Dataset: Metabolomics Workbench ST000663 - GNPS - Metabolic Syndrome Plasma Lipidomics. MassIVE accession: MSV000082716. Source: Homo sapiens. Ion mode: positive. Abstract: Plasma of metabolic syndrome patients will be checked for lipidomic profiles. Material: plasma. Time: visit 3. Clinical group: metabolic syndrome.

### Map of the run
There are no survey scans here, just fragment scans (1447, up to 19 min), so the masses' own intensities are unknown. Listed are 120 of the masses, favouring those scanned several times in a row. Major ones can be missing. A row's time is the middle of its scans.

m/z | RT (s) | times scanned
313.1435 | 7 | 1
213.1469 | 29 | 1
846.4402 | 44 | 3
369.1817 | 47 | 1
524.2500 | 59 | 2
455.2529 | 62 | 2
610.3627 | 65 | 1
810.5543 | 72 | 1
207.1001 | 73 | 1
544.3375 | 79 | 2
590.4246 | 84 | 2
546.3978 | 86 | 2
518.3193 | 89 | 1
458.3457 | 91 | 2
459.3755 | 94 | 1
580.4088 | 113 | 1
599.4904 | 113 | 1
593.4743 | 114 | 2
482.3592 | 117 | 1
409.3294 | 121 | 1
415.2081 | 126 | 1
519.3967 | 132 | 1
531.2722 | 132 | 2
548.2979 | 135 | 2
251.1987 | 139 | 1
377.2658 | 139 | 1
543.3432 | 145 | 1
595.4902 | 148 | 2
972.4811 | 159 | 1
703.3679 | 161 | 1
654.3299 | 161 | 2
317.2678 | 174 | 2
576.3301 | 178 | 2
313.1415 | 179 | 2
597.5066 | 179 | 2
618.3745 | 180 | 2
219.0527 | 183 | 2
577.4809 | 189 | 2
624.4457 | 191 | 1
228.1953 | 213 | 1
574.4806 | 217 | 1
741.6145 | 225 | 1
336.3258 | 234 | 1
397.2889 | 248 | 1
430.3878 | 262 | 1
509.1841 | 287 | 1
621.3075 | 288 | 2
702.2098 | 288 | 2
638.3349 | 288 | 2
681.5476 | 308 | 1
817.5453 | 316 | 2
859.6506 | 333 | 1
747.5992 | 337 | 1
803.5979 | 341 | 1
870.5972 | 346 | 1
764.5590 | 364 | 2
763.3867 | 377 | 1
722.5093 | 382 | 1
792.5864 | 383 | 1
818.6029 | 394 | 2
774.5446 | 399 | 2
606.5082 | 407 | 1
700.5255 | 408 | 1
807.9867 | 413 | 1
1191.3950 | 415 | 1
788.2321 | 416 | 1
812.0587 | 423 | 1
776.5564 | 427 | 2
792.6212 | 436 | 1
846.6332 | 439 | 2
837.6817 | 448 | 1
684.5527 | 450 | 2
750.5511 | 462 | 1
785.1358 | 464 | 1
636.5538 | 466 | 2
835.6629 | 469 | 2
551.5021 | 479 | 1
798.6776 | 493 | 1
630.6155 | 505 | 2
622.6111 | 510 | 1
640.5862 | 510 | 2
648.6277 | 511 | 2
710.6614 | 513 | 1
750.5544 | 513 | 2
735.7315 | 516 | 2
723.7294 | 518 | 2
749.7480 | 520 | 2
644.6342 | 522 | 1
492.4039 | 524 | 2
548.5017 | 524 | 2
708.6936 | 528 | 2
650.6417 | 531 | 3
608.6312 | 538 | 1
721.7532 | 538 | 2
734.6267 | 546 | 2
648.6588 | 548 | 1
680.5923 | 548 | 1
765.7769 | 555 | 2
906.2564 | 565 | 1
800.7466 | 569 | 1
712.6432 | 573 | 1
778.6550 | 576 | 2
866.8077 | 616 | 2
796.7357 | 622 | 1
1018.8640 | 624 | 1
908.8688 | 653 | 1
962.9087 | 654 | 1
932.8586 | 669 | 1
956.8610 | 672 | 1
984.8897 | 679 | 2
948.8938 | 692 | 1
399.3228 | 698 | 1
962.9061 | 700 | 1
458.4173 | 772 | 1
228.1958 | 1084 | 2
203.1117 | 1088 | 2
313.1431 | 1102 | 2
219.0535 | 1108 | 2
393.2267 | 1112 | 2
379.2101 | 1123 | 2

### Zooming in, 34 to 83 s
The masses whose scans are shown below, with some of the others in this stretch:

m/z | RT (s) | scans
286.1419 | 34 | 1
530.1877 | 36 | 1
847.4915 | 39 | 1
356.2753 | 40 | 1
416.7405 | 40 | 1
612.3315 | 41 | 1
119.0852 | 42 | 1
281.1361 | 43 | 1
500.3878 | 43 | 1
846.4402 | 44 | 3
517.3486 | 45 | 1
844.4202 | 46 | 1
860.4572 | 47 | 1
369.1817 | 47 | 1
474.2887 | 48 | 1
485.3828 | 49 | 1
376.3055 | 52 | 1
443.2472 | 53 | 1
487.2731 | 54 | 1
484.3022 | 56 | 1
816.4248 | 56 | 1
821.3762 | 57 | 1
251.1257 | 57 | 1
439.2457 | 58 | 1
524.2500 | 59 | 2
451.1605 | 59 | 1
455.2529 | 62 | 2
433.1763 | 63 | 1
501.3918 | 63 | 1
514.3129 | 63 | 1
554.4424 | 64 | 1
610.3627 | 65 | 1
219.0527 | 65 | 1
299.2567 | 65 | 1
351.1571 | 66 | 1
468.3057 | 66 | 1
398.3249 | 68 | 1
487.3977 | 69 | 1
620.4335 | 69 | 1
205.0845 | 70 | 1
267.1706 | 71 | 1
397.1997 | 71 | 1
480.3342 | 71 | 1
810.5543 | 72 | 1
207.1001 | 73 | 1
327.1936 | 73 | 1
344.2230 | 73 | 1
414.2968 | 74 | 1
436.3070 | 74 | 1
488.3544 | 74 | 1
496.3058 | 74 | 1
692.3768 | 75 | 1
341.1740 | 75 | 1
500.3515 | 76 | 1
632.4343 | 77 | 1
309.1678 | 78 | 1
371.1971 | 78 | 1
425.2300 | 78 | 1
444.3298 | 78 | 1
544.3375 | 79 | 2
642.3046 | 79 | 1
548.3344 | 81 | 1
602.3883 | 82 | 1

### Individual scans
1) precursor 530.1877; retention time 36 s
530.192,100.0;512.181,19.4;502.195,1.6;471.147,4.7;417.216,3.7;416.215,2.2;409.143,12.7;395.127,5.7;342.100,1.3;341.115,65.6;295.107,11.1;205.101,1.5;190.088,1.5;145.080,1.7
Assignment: Ion formula probably C29H28N3O7+. Another ion of the same compound would help confirm this. Confidence 0.51.
Annotated peaks:
- 530.192 precursor
- 512.181 C29H26N3O6+ (H2O lost)
- 409.143 C27H21O4+ (C2H7N3O3 lost)
- 395.127 C26H19O4+ (C3H9N3O3 lost)
- 295.107 C17H15N2O3+

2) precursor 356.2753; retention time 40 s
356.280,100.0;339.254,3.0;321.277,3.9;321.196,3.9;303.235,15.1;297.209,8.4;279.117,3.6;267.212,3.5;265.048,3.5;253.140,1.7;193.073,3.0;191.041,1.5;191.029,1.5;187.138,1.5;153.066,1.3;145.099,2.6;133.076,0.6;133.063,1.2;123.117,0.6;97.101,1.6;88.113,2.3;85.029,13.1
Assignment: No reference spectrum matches. No formula scored well. Small ions: 97.101 C7H13+, 88.113 C5H14N+, 85.029 C4H5O2+.

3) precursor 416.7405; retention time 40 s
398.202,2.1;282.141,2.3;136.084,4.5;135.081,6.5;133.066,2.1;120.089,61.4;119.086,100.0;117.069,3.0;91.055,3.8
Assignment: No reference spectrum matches. No formula scored well. Small ions: 135.081 C9H11O+, 119.086 C9H11+.

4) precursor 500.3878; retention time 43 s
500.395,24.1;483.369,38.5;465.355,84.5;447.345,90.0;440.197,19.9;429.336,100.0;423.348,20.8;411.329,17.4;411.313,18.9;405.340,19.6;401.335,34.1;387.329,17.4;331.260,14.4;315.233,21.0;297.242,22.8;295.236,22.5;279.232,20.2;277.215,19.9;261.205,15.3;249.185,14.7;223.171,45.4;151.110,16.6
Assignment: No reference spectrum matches. No formula scored well.

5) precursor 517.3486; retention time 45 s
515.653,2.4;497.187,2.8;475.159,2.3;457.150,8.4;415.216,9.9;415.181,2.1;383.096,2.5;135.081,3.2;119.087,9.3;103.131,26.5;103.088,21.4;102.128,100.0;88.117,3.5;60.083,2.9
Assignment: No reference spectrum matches. No formula scored well. Small ions: 103.088 C4H11N2O+, 102.128 C6H16N+.

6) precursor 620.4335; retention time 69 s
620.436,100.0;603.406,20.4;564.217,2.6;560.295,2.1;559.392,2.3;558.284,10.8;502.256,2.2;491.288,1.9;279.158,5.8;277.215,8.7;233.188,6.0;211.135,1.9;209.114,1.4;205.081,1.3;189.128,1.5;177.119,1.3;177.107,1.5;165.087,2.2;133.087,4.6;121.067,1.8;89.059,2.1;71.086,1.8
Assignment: Ion formula probably C32H62NO10+. This scan alone may not settle the call.

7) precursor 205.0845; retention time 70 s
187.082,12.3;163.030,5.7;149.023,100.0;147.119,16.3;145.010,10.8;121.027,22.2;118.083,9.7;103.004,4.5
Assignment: Likely formula C12H12O3 ([M+H]+, ion C12H13O3+). Confidence 0.70.
Candidates for C12H14O4 [M+H-H2O]+, with the chance of each:
- 0.15 Diethyl phthalate, CCOC(=O)c1ccccc1C(=O)OCC
- 0.85 none of these
Annotated peaks:
- 149.023 C8H5O3+ (C4H8 lost)

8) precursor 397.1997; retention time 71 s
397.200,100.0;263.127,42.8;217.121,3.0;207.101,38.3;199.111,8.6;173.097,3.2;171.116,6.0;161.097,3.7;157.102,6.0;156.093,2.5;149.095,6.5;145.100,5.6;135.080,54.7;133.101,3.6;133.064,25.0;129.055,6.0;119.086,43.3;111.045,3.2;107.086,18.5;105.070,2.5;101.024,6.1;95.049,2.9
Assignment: Ion formula probably C24H29O5+. Confidence 0.58.
Candidates for C24H30O6 [M+H-H2O]+, with the chance of each:
- 0.10 Dimethyldibenzylidene sorbitol, Cc1ccc(C2OC3COC(c4ccc(C)c(C)c4)OC3C(C(O)CO)O2)cc1C
- 0.03 Cc1cc(C)cc(C2OC3COC(c4cc(C)cc(C)c4)OC3C(C(O)CO)O2)c1
- 0.87 none of these
Annotated peaks:
- 397.200 precursor
- 263.127 C15H19O4+ (C9H10O lost)
- 217.121 C14H17O2+ (C10H12O3 lost)
- 207.101 C12H15O3+ (C12H14O2 lost)
- 199.111 C14H15O+ (C10H14O4 lost)
- 173.097 C12H13O+
- 171.116 C13H15+
- 161.097 C11H13O+
- 157.102 C12H13+
- 149.095 C10H13O+
- 145.100 C11H13+
- 135.080 C9H11O+
- 133.101 C10H13+
- 133.064 C9H9O+
- 129.055 C6H9O3+
- 119.086 C9H11+
- 111.045 C6H7O2+
- 107.086 C8H11+
- 105.070 C8H9+
- 101.024 C4H5O3+
- 95.049 C6H7O+

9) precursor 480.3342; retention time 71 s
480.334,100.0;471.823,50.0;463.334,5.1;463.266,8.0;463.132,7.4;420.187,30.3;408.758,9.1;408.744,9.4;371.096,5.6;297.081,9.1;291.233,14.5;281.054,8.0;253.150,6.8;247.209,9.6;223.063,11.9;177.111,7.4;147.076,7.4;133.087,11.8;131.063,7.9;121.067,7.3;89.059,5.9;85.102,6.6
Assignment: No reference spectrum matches. No formula scored well. Small ions: 147.076 C5H11N2O3+, 89.059 C4H9O2+.

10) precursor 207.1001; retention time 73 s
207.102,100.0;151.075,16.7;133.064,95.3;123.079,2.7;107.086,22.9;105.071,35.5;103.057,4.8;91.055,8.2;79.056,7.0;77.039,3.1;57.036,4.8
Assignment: Ion formula probably C12H15O3+. This scan alone may not settle the call. Confidence 0.76.
Annotated peaks:
- 207.102 precursor
- 151.075 C9H11O2+ (C3H4O lost)
- 133.064 C9H9O+ (C3H6O2 lost)
- 107.086 C8H11+ (C4H4O3 lost)
- 105.071 C8H9+ (C4H6O3 lost)

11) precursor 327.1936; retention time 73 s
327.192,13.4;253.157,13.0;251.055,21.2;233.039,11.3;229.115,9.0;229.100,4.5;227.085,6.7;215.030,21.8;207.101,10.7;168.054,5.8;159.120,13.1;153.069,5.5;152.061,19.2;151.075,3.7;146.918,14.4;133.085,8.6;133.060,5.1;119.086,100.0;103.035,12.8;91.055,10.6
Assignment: Ion formula probably C21H27O3+. This spectrum alone may not be enough to confirm it. Confidence 0.54.
Candidates, with the chance of each:
- 0.09 COC(=O)C1(C)CCCC2(C)C1=CC(=O)c1cc(C(C)C)ccc12 as [M+H]+
- 0.06 COC(=O)C1(C)CCCC2(C)c3ccc(C(C)C)cc3C(=O)C(O)C12 as [M+H-H2O]+
- 0.85 none of these
Annotated peaks:
- 327.192 precursor
- 253.157 C18H21O+ (C3H6O2 lost)
- 229.100 C18H13+
- 207.101 C12H15O3+ (C9H12 lost)
- 153.069 C12H9+ (C9H18O3 lost)
- 119.086 C9H11+
- 91.055 C7H7+

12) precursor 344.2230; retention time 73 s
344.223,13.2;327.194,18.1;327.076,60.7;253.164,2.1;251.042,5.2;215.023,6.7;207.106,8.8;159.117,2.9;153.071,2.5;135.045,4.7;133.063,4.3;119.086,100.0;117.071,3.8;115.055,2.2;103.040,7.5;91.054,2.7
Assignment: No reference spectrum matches. No formula scored well. Small ions: 119.086 C9H11+, 103.040 C4H7O3+.

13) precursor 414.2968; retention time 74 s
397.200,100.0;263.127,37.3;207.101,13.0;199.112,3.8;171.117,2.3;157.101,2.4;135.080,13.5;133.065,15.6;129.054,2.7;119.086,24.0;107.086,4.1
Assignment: Ion formula probably C26H40NO3+. Some main peaks are unassigned, so the spectrum may be mixed.

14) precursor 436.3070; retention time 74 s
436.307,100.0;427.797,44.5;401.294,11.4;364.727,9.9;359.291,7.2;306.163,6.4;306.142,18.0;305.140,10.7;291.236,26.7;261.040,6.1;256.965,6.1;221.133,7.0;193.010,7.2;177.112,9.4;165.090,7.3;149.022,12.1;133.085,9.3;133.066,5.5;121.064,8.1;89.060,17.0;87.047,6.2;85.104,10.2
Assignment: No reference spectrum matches. No formula scored well. Small ions: 89.060 C4H9O2+.

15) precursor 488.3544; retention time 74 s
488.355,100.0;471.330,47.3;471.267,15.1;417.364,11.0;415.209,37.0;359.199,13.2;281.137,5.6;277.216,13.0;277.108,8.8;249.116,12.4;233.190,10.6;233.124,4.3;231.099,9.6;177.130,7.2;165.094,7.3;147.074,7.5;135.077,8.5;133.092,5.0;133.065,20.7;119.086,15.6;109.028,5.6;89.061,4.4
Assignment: Ion formula probably C26H50NO7+. This spectrum alone may not be enough to confirm it.

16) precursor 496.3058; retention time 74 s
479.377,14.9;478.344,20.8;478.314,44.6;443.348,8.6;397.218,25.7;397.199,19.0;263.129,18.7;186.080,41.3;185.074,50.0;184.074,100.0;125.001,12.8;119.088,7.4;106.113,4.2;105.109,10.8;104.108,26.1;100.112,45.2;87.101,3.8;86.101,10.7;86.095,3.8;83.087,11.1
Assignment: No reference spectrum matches. No formula scored well. Small ions: 104.108 C5H14NO+, 100.112 C6H14N+.

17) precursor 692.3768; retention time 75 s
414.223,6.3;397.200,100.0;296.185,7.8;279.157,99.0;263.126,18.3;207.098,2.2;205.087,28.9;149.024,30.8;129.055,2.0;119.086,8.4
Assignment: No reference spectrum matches. Formula candidates: C40H54NO9+, score 0.16. Small ions: 119.086 C9H11+.

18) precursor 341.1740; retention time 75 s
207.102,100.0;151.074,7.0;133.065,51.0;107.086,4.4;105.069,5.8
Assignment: Likely formula C21H24O4 ([M+H]+, ion C21H25O4+). Confidence 0.75.
Candidates for C21H24O4 [M+H]+, with the chance of each:
- 0.16 Bisphenol A diglycidyl ether, CC(C)(c1ccc(OCC2CO2)cc1)c1ccc(OCC2CO2)cc1
- 0.84 none of these
Annotated peaks:
- 207.102 C12H15O3+ (C9H10O lost)
- 133.065 C9H9O+
- 107.086 C8H11+
- 105.069 C8H9+

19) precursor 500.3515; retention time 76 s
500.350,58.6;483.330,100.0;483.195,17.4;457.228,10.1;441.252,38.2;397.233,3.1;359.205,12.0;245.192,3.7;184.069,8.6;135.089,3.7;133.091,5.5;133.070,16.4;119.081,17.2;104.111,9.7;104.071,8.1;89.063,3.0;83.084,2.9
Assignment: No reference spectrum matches. No formula scored well. Small ions: 119.081 C4H11N2O2+, 104.071 C4H10NO2+.

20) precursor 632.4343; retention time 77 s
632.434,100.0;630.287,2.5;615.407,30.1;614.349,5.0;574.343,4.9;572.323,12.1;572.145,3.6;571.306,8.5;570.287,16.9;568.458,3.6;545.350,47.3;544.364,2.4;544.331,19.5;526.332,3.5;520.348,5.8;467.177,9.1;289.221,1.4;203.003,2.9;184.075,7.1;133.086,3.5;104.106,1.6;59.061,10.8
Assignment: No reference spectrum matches. No formula scored well. Neutral losses: NH3 to 615.407. Small ions: 59.061 C2H7N2+.

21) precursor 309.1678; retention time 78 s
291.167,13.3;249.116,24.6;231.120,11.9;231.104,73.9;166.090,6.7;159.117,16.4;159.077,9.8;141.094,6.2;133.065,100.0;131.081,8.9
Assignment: Ion formula probably C17H25O5+. This scan alone may not settle the call.

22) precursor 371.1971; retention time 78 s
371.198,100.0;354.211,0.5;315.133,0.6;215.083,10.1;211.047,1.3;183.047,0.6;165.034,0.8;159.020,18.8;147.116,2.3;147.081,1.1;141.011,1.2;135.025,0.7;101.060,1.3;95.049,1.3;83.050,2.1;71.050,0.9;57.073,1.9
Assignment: Likely metal adduct ion. Confidence 0.51.

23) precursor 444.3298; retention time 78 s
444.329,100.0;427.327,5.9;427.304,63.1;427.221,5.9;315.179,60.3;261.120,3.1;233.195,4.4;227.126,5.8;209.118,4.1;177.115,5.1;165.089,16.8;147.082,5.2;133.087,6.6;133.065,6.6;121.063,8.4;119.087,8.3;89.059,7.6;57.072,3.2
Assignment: [M+NH4]+ of C24H42O6, probably CC(C)(C)CC(C)(C)c1ccc(OCCOCCOCCOCCOCCO)cc1. Confidence 0.72. Class: Benzene and substituted derivatives.
Candidates for C24H42O6 [M+NH4]+, with the chance of each:
- 0.72 CC(C)(C)CC(C)(C)c1ccc(OCCOCCOCCOCCOCCO)cc1
- 0.05 CCCCCC(C)(C)c1ccc(OCCOCCOCCOCCOCCO)cc1
- 0.23 none of these
Annotated peaks:
- 444.329 precursor
- 427.304 C24H43O6+ (NH3 lost)
- 315.179 C16H27O6+ from *c1ccc(OCCOCCOCCOCCOCCO)cc1
- 227.126 C12H19O4+
- 209.118 C12H17O3+
- 133.065 C9H9O+

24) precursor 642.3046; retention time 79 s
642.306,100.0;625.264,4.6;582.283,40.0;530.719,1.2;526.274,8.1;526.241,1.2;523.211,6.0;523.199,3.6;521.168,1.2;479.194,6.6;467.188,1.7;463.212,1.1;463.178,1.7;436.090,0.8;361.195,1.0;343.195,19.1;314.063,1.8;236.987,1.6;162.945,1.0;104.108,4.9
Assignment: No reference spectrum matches. No formula scored well. Neutral losses: C2H4O2 to 582.283. Small ions: 104.108 C5H14NO+.

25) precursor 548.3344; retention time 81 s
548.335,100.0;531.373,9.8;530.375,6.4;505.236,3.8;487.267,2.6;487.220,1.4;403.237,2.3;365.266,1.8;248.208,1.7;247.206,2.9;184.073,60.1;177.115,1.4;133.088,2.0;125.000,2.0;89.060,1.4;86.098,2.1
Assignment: Ion formula probably C27H51NO8P+. Confidence 0.82.
Annotated peaks:
- 548.335 precursor
- 247.206 C17H27O+
- 184.073 C5H15NO4P+

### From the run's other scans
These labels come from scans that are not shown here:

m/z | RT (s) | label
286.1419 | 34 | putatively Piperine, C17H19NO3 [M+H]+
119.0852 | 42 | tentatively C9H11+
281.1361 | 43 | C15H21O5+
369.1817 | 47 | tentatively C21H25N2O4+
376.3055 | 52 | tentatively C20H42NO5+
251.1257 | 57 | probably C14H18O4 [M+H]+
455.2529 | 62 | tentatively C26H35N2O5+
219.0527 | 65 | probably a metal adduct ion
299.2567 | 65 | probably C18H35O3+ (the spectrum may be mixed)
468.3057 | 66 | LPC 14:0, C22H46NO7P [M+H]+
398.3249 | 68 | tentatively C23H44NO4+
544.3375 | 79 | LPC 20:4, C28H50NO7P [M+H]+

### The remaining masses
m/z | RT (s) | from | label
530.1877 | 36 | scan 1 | tentatively C29H28N3O7+
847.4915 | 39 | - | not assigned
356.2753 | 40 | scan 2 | not assigned
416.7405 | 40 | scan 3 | not assigned
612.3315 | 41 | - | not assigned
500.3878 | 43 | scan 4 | not assigned
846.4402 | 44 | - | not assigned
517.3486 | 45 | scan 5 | not assigned
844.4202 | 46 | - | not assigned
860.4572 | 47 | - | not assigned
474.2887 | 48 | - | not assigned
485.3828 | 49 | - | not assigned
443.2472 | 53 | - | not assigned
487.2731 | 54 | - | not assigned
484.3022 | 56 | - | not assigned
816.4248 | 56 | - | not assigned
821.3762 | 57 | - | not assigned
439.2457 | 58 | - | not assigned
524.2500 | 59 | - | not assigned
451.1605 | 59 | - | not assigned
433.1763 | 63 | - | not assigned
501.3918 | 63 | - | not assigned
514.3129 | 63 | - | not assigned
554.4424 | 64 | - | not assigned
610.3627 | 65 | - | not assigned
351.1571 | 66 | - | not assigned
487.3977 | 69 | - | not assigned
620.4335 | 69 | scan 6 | tentatively C32H62NO10+
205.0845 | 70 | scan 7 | probably C12H12O3 [M+H]+
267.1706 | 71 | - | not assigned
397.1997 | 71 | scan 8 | tentatively C24H29O5+
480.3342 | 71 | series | likely an ethoxylated polymer, one of a series with steps of C2H4O
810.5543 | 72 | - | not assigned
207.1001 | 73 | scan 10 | tentatively C12H15O3+
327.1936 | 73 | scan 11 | tentatively C21H27O3+
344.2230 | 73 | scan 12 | not assigned
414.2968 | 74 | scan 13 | tentatively C26H40NO3+ (the spectrum may be mixed), in a PEG-type series, so probably a contaminant
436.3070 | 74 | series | likely an ethoxylated polymer, one of a series with steps of C2H4O
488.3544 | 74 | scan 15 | tentatively C26H50NO7+
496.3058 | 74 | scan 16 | not assigned
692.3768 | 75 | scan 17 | not assigned
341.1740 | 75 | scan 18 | probably C21H24O4 [M+H]+
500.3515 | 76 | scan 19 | not assigned
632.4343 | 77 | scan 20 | not assigned
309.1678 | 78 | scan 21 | tentatively C17H25O5+
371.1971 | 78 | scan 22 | probably a metal adduct ion
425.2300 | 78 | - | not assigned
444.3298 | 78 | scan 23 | likely CC(C)(C)CC(C)(C)c1ccc(OCCOCCOCCOCCOCCO)cc1, C24H42O6 [M+NH4]+, usually a lab contaminant
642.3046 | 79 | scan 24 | not assigned
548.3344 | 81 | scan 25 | tentatively C27H51NO8P+
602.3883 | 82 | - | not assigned